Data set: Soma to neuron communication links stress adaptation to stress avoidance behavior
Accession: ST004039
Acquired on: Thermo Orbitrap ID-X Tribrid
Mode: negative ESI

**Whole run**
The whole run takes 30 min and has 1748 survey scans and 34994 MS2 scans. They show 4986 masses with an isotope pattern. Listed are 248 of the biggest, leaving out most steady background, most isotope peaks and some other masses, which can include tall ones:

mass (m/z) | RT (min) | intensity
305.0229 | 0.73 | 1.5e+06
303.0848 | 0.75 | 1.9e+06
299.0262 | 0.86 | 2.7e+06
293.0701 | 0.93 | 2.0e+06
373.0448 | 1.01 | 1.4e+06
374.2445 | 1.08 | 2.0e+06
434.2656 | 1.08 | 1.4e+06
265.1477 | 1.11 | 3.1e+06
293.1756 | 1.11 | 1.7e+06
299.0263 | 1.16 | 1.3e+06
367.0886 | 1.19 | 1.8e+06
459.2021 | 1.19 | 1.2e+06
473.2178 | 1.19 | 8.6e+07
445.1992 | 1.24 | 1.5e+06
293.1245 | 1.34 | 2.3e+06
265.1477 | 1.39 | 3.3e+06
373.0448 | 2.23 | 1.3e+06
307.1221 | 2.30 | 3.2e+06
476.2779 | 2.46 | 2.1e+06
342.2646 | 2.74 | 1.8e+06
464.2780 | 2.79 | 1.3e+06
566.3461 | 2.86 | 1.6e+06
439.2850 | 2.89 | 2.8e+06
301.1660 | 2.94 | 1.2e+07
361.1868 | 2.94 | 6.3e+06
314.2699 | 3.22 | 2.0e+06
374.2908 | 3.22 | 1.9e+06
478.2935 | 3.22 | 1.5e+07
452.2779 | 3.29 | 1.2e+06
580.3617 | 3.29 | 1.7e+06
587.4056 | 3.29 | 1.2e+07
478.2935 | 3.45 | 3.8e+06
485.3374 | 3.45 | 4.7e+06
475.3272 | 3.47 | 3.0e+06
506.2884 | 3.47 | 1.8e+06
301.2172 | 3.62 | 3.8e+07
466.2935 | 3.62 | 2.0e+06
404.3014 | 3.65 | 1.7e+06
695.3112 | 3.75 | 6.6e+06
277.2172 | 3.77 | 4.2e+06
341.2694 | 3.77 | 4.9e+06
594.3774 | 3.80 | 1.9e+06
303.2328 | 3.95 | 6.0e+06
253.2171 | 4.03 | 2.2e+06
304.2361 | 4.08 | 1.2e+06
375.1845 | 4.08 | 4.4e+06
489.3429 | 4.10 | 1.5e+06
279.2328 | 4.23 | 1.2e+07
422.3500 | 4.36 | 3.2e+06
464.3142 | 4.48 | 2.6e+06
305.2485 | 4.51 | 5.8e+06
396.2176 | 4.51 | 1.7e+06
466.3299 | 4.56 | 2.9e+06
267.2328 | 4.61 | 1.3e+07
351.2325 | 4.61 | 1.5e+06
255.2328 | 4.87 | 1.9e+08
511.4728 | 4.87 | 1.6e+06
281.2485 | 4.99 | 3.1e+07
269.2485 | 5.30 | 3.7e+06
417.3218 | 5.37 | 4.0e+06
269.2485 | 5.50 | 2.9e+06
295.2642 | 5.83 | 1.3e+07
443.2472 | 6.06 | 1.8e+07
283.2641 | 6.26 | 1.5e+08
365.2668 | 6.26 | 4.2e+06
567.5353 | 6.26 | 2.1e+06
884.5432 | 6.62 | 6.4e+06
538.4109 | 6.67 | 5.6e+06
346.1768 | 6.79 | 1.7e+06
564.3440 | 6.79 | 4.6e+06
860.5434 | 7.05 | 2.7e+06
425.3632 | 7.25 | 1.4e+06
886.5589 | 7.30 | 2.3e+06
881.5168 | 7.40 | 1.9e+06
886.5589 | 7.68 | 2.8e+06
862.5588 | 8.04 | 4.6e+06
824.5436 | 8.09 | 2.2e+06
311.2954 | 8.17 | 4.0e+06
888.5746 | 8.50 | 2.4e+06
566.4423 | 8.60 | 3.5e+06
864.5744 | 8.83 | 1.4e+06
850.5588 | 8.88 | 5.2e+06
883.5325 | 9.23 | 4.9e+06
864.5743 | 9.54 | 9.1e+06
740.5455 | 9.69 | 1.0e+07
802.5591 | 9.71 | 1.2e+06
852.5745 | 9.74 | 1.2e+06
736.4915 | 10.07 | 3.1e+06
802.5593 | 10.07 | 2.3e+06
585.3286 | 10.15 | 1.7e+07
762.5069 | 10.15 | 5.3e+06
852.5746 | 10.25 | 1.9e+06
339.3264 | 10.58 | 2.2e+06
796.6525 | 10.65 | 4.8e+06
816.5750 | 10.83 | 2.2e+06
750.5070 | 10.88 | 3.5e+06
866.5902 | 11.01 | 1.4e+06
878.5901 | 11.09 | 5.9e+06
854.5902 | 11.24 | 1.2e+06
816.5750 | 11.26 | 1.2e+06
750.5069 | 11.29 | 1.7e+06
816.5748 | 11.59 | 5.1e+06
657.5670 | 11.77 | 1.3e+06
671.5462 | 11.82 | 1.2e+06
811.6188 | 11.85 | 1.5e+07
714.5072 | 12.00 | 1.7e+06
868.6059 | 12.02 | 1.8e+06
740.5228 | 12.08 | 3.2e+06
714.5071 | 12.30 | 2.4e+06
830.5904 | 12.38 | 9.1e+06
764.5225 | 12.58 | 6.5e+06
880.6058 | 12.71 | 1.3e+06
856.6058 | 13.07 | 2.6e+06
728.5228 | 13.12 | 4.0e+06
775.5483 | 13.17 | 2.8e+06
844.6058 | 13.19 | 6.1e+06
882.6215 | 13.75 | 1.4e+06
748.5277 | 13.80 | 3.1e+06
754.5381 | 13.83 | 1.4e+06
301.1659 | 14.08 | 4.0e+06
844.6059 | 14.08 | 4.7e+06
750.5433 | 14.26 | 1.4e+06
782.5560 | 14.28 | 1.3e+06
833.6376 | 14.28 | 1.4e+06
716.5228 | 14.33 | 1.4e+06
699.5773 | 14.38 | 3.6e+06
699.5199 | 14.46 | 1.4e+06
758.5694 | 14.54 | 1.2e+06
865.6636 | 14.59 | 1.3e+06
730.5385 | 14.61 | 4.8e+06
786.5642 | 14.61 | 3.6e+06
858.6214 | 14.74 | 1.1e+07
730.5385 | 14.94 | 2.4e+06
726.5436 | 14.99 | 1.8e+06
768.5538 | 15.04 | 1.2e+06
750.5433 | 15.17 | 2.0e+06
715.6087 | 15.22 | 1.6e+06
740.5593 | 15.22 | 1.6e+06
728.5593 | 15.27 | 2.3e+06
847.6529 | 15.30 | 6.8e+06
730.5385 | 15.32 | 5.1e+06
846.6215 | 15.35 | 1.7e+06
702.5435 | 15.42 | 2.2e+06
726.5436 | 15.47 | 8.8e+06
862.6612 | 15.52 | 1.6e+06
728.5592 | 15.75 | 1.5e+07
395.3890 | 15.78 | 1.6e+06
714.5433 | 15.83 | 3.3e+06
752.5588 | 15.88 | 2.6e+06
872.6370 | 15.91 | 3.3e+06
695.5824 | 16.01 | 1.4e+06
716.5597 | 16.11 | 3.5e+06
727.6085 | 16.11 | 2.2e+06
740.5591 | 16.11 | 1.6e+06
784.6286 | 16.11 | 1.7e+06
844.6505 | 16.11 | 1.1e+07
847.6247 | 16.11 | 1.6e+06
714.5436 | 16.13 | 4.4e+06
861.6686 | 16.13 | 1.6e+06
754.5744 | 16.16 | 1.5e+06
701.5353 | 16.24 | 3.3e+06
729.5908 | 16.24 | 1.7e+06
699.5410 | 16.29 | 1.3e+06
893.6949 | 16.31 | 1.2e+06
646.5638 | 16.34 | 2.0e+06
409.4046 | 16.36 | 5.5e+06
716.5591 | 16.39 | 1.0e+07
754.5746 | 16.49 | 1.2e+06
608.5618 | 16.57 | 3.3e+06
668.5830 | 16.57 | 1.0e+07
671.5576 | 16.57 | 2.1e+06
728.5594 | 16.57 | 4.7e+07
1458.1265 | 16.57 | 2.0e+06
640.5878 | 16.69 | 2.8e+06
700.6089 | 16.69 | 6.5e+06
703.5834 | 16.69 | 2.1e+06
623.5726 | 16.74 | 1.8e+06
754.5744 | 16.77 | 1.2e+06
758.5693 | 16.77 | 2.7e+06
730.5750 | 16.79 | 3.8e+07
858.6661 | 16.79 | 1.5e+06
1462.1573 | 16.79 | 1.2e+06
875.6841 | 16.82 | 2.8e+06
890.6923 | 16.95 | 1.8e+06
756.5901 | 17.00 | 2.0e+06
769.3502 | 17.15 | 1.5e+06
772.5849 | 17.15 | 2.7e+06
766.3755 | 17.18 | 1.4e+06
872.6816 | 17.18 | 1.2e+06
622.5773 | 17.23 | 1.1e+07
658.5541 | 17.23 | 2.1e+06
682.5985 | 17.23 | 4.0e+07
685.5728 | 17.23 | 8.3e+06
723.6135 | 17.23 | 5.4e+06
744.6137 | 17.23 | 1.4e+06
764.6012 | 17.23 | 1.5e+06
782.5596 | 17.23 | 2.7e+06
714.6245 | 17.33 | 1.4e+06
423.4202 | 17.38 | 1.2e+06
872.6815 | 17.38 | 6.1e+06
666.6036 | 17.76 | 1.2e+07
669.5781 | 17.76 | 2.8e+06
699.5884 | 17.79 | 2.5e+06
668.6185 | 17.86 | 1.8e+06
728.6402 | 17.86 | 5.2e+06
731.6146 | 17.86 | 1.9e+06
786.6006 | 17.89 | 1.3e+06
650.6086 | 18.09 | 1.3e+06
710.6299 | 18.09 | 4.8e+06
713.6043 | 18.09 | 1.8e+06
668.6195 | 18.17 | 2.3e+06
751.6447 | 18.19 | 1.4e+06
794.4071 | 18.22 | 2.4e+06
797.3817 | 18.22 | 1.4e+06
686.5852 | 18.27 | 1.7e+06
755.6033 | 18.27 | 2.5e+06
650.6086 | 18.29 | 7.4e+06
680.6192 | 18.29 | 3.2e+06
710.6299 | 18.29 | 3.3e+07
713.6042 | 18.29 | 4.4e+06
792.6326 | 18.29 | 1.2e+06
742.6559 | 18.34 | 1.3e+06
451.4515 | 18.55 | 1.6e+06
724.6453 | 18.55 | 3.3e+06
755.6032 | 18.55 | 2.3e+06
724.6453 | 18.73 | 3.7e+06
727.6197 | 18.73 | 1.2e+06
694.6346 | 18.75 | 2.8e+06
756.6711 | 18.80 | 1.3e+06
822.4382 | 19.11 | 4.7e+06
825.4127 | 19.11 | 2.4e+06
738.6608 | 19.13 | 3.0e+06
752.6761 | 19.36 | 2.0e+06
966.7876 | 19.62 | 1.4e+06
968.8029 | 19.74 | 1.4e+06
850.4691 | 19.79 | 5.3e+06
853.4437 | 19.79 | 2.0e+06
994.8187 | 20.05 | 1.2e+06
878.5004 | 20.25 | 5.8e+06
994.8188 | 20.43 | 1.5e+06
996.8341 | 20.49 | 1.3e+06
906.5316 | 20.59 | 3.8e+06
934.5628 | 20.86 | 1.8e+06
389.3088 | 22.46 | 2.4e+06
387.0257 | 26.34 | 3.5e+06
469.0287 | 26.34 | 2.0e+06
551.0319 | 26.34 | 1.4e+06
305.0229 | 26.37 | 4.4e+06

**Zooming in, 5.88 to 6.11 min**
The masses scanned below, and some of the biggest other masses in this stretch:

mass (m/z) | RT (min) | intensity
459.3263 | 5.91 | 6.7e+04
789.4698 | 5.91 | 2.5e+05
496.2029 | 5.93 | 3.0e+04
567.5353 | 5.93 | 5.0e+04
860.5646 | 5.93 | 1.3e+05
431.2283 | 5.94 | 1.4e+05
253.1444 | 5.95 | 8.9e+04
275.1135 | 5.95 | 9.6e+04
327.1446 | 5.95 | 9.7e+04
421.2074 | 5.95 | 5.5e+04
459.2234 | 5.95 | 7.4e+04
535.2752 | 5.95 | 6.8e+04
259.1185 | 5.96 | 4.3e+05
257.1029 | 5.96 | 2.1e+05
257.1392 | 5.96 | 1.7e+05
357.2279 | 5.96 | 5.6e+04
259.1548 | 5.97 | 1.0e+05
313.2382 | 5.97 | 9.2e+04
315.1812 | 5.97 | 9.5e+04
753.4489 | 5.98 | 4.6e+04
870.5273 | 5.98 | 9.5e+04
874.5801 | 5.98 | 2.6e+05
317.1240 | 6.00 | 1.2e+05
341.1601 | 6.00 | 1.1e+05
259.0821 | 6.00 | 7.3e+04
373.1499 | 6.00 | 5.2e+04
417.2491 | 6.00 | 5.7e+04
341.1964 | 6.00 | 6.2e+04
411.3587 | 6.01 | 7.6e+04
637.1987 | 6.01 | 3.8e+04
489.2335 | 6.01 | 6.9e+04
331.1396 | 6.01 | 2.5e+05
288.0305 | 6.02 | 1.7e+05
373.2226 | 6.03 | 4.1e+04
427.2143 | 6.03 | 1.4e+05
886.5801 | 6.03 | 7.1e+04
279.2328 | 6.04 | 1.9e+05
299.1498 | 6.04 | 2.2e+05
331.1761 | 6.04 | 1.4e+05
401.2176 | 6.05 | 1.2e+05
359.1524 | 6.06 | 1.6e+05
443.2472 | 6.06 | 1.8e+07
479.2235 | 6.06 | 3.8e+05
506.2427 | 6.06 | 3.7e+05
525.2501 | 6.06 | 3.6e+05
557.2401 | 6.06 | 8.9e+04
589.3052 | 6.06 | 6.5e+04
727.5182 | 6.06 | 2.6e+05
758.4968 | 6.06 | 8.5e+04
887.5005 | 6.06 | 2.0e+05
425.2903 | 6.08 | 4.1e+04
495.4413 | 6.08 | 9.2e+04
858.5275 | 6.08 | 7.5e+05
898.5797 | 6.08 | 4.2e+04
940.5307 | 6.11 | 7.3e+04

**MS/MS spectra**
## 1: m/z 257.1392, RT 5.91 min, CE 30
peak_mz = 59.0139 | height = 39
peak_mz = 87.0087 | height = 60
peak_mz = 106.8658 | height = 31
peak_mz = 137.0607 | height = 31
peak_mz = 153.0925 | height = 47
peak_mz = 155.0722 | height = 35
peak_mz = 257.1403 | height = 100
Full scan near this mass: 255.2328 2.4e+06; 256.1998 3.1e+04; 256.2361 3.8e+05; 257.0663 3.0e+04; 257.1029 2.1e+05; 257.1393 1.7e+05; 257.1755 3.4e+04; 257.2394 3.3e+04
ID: Ion formula C13H21O5-; adduct and structure open. Confidence 0.98.
Annotated peaks: 257.1403 = precursor; 155.0722 = C8H11O3-; 153.0925 = C9H13O2-; 137.0607 = C8H9O2-; 87.0087 = C3H3O3-; 59.0139 = C2H3O2-

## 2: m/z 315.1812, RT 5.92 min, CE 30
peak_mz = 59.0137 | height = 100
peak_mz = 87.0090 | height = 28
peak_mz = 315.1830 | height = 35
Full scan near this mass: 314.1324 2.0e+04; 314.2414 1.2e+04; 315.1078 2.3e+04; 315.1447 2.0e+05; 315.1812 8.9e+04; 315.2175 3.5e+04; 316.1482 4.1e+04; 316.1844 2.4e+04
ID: Ion formula C16H27O6-; adduct and structure open. Confidence 0.99.
Annotated peaks: 315.1830 = precursor; 87.0090 = C3H3O3-; 59.0137 = C2H3O2-

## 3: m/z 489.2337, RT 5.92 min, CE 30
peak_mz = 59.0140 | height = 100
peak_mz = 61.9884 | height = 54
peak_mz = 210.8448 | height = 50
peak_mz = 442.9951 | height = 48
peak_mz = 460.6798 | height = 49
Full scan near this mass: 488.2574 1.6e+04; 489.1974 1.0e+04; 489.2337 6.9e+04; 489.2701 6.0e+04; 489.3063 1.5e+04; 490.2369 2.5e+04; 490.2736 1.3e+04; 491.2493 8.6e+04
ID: Best ion formula, uncertain: C23H37O11-. This ion alone may not settle the call. Much of the strong signal is not assigned to this ion. The spectrum may be mixed.

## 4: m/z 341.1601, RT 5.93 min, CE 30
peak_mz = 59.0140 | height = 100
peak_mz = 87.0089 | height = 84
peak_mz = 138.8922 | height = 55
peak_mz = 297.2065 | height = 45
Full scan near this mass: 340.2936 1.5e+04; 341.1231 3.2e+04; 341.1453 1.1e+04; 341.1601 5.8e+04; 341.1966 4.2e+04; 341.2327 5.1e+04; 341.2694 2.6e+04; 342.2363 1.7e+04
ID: Ion formula C17H25O7-; adduct and structure open. Confidence 0.98.
Annotated peaks: 87.0089 = C3H3O3-; 59.0140 = C2H3O2-

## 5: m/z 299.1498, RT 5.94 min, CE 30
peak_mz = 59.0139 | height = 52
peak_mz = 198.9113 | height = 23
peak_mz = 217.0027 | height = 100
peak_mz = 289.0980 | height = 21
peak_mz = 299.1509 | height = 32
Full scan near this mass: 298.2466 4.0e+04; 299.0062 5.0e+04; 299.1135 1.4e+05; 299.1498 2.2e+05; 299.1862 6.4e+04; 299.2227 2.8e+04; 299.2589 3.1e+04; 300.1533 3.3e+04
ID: Best ion formula, uncertain: C15H23O6-. This scan alone may not settle the call. The spectrum may be mixed.

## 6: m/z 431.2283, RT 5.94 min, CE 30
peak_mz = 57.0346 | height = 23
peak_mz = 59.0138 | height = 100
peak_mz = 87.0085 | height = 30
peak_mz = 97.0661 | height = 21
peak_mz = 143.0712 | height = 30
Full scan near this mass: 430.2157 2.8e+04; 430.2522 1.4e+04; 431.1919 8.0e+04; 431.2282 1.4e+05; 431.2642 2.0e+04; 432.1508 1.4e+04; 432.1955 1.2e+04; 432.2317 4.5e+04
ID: Best ion formula, uncertain: C21H35O9-. Confidence 0.85.
Annotated peaks: 143.0712 = C7H11O3-; 97.0661 = C6H9O-; 87.0085 = C3H3O3-; 59.0138 = C2H3O2-; 57.0346 = C3H5O-

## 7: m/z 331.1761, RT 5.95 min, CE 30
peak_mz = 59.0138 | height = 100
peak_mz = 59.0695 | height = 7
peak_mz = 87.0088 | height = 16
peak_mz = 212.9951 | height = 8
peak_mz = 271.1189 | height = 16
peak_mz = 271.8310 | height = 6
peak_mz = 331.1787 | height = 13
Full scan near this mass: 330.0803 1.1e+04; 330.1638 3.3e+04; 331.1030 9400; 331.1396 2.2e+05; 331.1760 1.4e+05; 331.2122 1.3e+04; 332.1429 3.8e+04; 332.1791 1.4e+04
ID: Ion formula C16H27O7-; adduct and structure open. Confidence 0.98.
Annotated peaks: 331.1787 = precursor; 271.1189 = C13H19O6-; 87.0088 = C3H3O3-; 59.0138 = C2H3O2-

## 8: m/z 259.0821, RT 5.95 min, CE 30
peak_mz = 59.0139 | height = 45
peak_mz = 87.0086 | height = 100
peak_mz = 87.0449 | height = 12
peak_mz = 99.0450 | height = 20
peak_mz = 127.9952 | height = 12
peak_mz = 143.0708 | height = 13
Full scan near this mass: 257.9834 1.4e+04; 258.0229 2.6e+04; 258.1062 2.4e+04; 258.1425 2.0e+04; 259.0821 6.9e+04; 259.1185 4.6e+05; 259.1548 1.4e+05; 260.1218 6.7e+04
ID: Ion formula C11H15O7-; adduct and structure open. Confidence 0.99.
Annotated peaks: 143.0708 = C7H11O3-; 99.0450 = C5H7O2-; 87.0449 = C4H7O2-; 87.0086 = C3H3O3-; 59.0139 = C2H3O2-

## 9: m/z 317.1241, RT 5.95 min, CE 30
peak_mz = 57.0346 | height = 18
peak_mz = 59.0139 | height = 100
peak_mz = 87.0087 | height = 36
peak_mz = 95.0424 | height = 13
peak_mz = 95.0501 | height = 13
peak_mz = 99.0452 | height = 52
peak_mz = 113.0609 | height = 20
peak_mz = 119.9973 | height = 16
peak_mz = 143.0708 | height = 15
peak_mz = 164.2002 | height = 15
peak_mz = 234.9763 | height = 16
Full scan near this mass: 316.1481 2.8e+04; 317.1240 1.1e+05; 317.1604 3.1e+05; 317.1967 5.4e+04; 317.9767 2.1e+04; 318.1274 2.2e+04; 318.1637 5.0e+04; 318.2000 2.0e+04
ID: Best ion formula, uncertain: C14H21O8-. Confidence 0.57. The spectrum may be mixed.
Annotated peaks: 143.0708 = C7H11O3-; 113.0609 = C6H9O2-; 99.0452 = C5H7O2-; 95.0501 = C6H7O-; 87.0087 = C3H3O3-; 59.0139 = C2H3O2-; 57.0346 = C3H5O-

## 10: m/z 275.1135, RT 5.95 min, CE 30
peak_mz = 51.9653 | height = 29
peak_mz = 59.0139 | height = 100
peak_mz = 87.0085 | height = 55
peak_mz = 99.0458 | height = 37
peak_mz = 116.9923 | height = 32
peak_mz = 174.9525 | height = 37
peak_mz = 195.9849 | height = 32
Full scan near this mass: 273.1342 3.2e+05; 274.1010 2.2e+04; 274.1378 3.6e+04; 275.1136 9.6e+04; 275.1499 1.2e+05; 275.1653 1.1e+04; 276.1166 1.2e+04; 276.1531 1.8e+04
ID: Ion formula C12H19O7-; adduct and structure open. Confidence 0.94.
Annotated peaks: 99.0458 = C5H7O2-; 87.0085 = C3H3O3-; 59.0139 = C2H3O2-

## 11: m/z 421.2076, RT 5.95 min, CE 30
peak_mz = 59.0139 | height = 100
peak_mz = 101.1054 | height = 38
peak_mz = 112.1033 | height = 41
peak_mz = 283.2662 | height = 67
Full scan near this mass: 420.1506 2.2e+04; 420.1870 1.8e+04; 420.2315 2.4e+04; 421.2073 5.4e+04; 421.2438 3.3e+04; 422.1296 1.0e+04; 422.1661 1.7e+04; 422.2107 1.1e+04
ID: Best ion formula, uncertain: C19H33O10-. This ion alone may not settle the call. Much of the strong signal is not assigned to this ion.

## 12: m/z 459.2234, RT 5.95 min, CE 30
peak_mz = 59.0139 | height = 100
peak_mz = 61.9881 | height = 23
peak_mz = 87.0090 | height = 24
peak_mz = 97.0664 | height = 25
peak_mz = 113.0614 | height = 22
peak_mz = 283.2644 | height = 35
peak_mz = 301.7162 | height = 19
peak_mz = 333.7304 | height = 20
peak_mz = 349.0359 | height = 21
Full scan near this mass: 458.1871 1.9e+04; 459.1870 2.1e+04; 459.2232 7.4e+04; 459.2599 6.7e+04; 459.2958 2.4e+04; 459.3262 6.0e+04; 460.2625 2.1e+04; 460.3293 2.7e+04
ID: Best ion formula, uncertain: C22H35O10-. This ion alone may not settle the call. Confidence 0.66. The spectrum may be mixed.
Annotated peaks: 113.0614 = C6H9O2-; 97.0664 = C6H9O-; 87.0090 = C3H3O3-; 59.0139 = C2H3O2-

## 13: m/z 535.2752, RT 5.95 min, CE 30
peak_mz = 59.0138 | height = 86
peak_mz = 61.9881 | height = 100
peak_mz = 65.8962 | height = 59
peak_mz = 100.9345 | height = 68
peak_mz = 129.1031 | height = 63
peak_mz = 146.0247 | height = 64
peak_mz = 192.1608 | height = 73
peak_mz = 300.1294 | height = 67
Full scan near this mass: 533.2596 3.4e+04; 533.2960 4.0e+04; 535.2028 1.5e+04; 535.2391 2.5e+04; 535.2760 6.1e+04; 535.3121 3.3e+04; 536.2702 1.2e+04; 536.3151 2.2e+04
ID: Best ion formula, uncertain: C25H43O12-. This ion alone may not settle the call. Much of the strong signal is not assigned to this ion. The spectrum may be mixed.

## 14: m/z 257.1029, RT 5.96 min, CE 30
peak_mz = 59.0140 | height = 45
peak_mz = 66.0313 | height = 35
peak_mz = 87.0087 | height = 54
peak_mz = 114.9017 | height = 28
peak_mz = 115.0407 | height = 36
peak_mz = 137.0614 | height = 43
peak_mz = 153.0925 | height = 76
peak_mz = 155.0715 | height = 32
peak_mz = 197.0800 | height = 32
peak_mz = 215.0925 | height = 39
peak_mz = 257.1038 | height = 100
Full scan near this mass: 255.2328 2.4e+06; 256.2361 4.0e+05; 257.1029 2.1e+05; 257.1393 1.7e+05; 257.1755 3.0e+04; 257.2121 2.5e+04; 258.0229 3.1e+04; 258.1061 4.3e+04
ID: Ion formula C12H17O6-; adduct and structure open. Confidence 0.98.
Annotated peaks: 257.1038 = precursor; 215.0925 = C10H15O5-; 155.0715 = C8H11O3-; 153.0925 = C9H13O2-; 137.0614 = C8H9O2-; 115.0407 = C5H7O3-; 87.0087 = C3H3O3-; 59.0140 = C2H3O2-

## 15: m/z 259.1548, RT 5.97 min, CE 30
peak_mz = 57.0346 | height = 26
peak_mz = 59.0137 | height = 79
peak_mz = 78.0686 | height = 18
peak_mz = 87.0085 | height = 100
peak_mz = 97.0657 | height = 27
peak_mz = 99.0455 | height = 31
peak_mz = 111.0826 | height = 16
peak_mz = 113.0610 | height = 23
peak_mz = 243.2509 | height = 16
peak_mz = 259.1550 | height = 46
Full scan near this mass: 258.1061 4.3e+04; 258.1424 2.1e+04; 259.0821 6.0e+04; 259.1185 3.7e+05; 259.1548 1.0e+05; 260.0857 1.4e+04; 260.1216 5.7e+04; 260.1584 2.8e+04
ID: Ion formula C13H23O5-; adduct and structure open. Confidence 1.00.
Annotated peaks: 259.1550 = precursor; 113.0610 = C6H9O2-; 99.0455 = C5H7O2-; 97.0657 = C6H9O-; 87.0085 = C3H3O3-; 59.0137 = C2H3O2-; 57.0346 = C3H5O-

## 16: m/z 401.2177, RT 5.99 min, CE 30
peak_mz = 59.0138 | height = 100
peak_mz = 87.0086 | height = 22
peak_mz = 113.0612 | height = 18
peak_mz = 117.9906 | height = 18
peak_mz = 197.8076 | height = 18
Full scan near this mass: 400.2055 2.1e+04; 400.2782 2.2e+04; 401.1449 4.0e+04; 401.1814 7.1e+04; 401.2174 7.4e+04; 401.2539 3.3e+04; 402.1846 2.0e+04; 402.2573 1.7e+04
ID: Ion formula C20H33O8-; adduct and structure open. Confidence 0.97.
Annotated peaks: 113.0612 = C6H9O2-; 87.0086 = C3H3O3-; 59.0138 = C2H3O2-

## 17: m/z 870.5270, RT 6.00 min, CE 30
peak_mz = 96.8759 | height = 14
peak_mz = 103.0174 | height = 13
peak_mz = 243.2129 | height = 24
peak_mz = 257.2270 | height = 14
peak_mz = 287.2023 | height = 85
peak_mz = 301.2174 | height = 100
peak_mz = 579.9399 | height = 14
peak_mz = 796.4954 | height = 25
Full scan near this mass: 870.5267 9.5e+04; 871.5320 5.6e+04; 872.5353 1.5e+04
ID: Lipid: PC 19:5_20:5 (C47H74NO8P, [M+CH3COO]-).
Annotated peaks: 301.2174 = C20H29O2-; 287.2023 = C19H27O2-; 257.2270 = C19H29-

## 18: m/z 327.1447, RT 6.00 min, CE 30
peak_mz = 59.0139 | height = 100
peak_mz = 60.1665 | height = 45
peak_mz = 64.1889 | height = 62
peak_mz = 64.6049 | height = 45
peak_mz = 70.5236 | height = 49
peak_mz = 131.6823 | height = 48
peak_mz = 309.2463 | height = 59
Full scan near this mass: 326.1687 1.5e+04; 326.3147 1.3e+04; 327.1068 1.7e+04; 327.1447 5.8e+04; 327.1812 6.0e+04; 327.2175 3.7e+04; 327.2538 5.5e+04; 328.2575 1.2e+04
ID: Best ion formula, uncertain: C16H23O7-. This scan alone may not settle the call. Much of the strong signal is not assigned to this ion. The spectrum may be mixed.

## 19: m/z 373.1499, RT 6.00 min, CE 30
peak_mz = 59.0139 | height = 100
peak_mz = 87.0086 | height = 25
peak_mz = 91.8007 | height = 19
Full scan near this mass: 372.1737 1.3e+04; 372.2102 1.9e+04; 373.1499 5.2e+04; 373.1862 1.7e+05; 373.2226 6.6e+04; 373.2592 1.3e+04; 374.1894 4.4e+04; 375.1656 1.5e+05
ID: Best ion formula, uncertain: C17H25O9-. Confidence 0.72. The spectrum may be mixed.
Annotated peaks: 87.0086 = C3H3O3-; 59.0139 = C2H3O2-

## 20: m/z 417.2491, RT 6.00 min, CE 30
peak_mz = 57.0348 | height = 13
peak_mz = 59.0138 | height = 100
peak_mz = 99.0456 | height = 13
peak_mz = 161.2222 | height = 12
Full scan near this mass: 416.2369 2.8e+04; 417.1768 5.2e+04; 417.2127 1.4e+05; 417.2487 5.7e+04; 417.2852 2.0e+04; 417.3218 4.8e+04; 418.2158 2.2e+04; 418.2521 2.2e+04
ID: Ion formula C21H37O8-; adduct and structure open. Confidence 0.94. The spectrum may be mixed.
Annotated peaks: 99.0456 = C5H7O2-; 59.0138 = C2H3O2-; 57.0348 = C3H5O-

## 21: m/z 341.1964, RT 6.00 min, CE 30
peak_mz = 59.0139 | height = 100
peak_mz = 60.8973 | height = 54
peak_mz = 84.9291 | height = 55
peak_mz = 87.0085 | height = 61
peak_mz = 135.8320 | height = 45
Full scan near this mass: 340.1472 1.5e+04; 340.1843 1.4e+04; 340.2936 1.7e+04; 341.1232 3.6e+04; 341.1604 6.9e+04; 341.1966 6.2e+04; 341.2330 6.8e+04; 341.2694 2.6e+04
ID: Best ion formula, uncertain: C18H29O6-. Confidence 0.89. The spectrum may be mixed.
Annotated peaks: 87.0085 = C3H3O3-; 59.0139 = C2H3O2-

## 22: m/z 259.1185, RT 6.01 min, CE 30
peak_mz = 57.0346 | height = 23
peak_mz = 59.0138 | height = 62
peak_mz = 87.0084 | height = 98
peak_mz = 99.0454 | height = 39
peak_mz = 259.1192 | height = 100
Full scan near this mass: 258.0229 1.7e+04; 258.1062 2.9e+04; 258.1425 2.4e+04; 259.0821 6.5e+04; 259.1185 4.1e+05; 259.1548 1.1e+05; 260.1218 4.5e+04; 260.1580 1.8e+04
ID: Ion formula C12H19O6-; adduct and structure open. Confidence 0.99.
Annotated peaks: 259.1192 = precursor; 99.0454 = C5H7O2-; 87.0084 = C3H3O3-; 59.0138 = C2H3O2-; 57.0346 = C3H5O-

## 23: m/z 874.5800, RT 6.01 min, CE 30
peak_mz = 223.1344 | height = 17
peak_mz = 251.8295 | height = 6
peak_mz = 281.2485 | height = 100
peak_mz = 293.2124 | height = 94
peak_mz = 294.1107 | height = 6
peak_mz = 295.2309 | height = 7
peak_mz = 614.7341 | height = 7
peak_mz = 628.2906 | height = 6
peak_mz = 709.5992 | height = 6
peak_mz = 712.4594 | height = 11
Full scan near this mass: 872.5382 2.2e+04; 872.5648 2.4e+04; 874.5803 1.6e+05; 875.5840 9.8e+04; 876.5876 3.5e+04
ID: Likely the lipid PC 36:3;O2 (C44H82NO10P, [M+CH3COO]-). Confidence 0.74.
Annotated peaks: 709.5992 = C43H81O7-; 294.1107 = C11H21NO6P-; 293.2124 = C18H29O3-; 281.2485 = C18H33O2-; 223.1344 = C13H19O3-

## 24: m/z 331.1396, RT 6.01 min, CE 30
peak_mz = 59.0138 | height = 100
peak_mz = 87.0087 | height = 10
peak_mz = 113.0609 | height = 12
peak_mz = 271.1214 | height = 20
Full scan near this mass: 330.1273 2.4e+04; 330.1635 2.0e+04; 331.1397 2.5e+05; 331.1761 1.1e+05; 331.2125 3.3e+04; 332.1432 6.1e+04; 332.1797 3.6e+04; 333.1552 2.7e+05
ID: Ion formula C15H23O8-; adduct and structure open. Confidence 0.99.
Annotated peaks: 113.0609 = C6H9O2-; 87.0087 = C3H3O3-; 59.0138 = C2H3O2-

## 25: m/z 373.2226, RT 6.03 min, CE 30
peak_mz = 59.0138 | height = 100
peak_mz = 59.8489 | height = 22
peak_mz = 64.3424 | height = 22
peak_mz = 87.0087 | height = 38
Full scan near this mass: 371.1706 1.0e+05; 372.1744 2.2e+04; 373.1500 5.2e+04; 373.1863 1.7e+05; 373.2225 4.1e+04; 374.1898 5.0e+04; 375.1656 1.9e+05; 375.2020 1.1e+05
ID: Ion formula C19H33O7-; adduct and structure open. Confidence 0.95. The spectrum may be mixed.
Annotated peaks: 87.0087 = C3H3O3-; 59.0138 = C2H3O2-

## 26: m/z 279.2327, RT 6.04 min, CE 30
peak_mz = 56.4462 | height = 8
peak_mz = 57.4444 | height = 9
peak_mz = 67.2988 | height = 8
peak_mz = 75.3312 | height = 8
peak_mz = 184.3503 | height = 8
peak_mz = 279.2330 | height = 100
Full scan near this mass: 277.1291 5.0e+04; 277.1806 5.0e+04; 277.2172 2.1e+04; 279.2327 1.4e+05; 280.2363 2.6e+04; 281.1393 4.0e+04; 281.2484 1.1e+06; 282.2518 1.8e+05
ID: Best ion formula, uncertain: C18H31O2-. This scan alone may not settle the call.

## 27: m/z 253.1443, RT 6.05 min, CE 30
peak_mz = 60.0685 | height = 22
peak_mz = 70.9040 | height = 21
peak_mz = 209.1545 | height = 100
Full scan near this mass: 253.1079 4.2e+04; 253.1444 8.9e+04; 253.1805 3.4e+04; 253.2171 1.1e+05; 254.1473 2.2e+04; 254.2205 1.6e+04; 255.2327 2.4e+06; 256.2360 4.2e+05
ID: Likely formula C14H22O4 ([M-H]-, ion C14H21O4-). Confidence 0.80. The spectrum may be mixed.
Annotated peaks: 209.1545 = C13H21O2-
Ranked candidates for C14H22O4 [M-H]-: C=C1C(=O)OC(CCCCCCCC)C1C(=O)O 0.26; 4-methyl-2-octyl-5-oxo-2H-furan-3-carboxylic acid, CCCCCCCCC1OC(=O)C(C)=C1C(=O)O 0.03; not listed 0.71

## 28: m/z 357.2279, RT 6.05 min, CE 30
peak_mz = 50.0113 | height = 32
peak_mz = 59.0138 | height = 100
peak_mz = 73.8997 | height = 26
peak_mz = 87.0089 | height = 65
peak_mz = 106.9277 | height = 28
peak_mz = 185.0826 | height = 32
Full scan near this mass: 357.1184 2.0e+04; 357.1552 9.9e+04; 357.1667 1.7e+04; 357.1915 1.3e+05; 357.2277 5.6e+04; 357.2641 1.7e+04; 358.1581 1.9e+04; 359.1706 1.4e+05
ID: Best ion formula, uncertain: C19H33O6-. Confidence 0.76. The spectrum may be mixed.
Annotated peaks: 185.0826 = C9H13O4-; 87.0089 = C3H3O3-; 59.0138 = C2H3O2-

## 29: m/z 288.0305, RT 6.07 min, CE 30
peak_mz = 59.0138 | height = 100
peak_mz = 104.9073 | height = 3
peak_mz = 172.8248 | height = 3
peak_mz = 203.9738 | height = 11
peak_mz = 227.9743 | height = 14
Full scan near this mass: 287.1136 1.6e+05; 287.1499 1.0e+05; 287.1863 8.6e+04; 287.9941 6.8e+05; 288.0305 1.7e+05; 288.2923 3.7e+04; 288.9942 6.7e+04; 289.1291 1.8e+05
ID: Candidate ion formulas, none certain: C11H12Cl2N3O2- 0.40. The spectrum may be mixed.

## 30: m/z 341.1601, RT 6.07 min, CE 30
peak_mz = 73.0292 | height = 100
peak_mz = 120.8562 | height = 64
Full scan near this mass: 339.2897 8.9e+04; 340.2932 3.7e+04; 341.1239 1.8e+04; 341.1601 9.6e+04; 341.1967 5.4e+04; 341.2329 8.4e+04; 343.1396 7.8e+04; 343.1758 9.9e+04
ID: Best ion formula, uncertain: C17H25O7-. This ion alone may not settle the call. Confidence 0.83. The spectrum may be mixed.
Annotated peaks: 73.0292 = C3H5O2-

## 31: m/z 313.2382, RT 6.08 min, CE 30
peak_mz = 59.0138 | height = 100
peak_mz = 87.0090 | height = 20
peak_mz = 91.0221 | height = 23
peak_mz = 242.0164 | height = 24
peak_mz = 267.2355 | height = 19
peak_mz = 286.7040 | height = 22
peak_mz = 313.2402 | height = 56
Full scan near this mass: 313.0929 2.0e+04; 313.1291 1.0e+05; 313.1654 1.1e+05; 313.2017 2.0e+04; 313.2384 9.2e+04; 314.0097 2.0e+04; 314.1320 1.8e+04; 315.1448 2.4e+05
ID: Best ion formula, uncertain: C18H33O4-. This scan alone may not settle the call. Confidence 0.88. The spectrum may be mixed.
Annotated peaks: 313.2402 = precursor; 87.0090 = C3H3O3-; 59.0138 = C2H3O2-

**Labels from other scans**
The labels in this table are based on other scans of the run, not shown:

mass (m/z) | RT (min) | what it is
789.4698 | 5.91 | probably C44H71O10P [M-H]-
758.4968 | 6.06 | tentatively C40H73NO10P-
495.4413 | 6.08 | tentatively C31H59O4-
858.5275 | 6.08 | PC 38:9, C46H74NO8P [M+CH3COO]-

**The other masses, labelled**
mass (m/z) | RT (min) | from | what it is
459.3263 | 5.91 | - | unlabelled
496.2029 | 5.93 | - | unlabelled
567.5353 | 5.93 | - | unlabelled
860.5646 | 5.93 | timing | probably [M+HCOO]- of the molecule that gives 874.5801 (likely PC 36:3;O2)
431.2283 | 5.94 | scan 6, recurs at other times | tentatively C21H35O9- (perhaps background, or a peak's tail)
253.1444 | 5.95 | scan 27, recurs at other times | probably C14H22O4 [M-H]- (the spectrum may be mixed) (perhaps background, or a peak's tail)
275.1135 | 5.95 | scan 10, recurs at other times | C12H19O7- (perhaps background, or a peak's tail)
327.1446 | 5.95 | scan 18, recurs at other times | tentatively C16H23O7- (the spectrum may be mixed) (perhaps background, or a peak's tail)
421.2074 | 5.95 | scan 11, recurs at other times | tentatively C19H33O10- (the spectrum may be mixed) (perhaps background, or a peak's tail)
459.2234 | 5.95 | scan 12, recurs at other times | tentatively C22H35O10- (the spectrum may be mixed) (perhaps background, or a peak's tail)
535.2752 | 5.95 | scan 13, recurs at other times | tentatively C25H43O12- (the spectrum may be mixed) (perhaps background, or a peak's tail)
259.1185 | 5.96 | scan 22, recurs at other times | C12H19O6- (perhaps background, or a peak's tail)
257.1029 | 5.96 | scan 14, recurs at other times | C12H17O6- (perhaps background, or a peak's tail)
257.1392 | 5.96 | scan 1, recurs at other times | C13H21O5- (perhaps background, or a peak's tail)
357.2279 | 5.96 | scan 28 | tentatively C19H33O6- (the spectrum may be mixed)
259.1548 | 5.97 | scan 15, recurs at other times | C13H23O5- (perhaps background, or a peak's tail)
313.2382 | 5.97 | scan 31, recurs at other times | tentatively C18H33O4- (the spectrum may be mixed) (perhaps background, or a peak's tail)
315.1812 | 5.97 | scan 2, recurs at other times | C16H27O6- (perhaps background, or a peak's tail)
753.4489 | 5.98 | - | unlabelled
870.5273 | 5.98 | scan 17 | PC 19:5_20:5, C47H74NO8P [M+CH3COO]-
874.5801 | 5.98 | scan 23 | likely PC 36:3;O2, C44H82NO10P [M+CH3COO]-
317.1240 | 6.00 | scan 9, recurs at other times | tentatively C14H21O8- (the spectrum may be mixed) (perhaps background, or a peak's tail)
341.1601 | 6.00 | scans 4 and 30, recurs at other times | C17H25O7- (perhaps background, or a peak's tail)
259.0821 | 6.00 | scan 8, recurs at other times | C11H15O7- (perhaps background, or a peak's tail)
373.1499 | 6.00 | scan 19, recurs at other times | tentatively C17H25O9- (the spectrum may be mixed) (perhaps background, or a peak's tail)
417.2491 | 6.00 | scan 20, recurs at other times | C21H37O8- (the spectrum may be mixed) (perhaps background, or a peak's tail)
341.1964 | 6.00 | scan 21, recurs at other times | tentatively C18H29O6- (the spectrum may be mixed) (perhaps background, or a peak's tail)
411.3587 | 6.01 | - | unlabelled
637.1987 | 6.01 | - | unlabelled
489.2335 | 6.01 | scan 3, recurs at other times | tentatively C23H37O11- (the spectrum may be mixed) (perhaps background, or a peak's tail)
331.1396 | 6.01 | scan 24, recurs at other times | C15H23O8- (perhaps background, or a peak's tail)
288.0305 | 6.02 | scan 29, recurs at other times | unlabelled (perhaps background, or a peak's tail)
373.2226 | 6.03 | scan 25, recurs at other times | C19H33O7- (the spectrum may be mixed) (perhaps background, or a peak's tail)
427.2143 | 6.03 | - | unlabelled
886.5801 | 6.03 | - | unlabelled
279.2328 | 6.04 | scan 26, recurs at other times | tentatively C18H31O2- (perhaps background, or a peak's tail)
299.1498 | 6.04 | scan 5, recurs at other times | tentatively C15H23O6- (the spectrum may be mixed) (perhaps background, or a peak's tail)
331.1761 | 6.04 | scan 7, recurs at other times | C16H27O7- (perhaps background, or a peak's tail)
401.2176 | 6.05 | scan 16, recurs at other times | C20H33O8- (perhaps background, or a peak's tail)
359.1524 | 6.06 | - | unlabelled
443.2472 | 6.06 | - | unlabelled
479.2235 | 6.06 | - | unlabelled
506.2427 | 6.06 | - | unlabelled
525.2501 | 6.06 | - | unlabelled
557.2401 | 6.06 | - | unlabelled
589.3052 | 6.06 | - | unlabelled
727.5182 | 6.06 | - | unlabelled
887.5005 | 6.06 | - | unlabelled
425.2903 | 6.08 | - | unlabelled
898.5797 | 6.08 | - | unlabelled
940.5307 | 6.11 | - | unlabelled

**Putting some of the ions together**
- At 5.98 min, 2 masses probably come from one molecule, likely PC 36:3;O2 (C44H82NO10P): 874.5801 [M+CH3COO]- and 860.5646 [M+HCOO]-.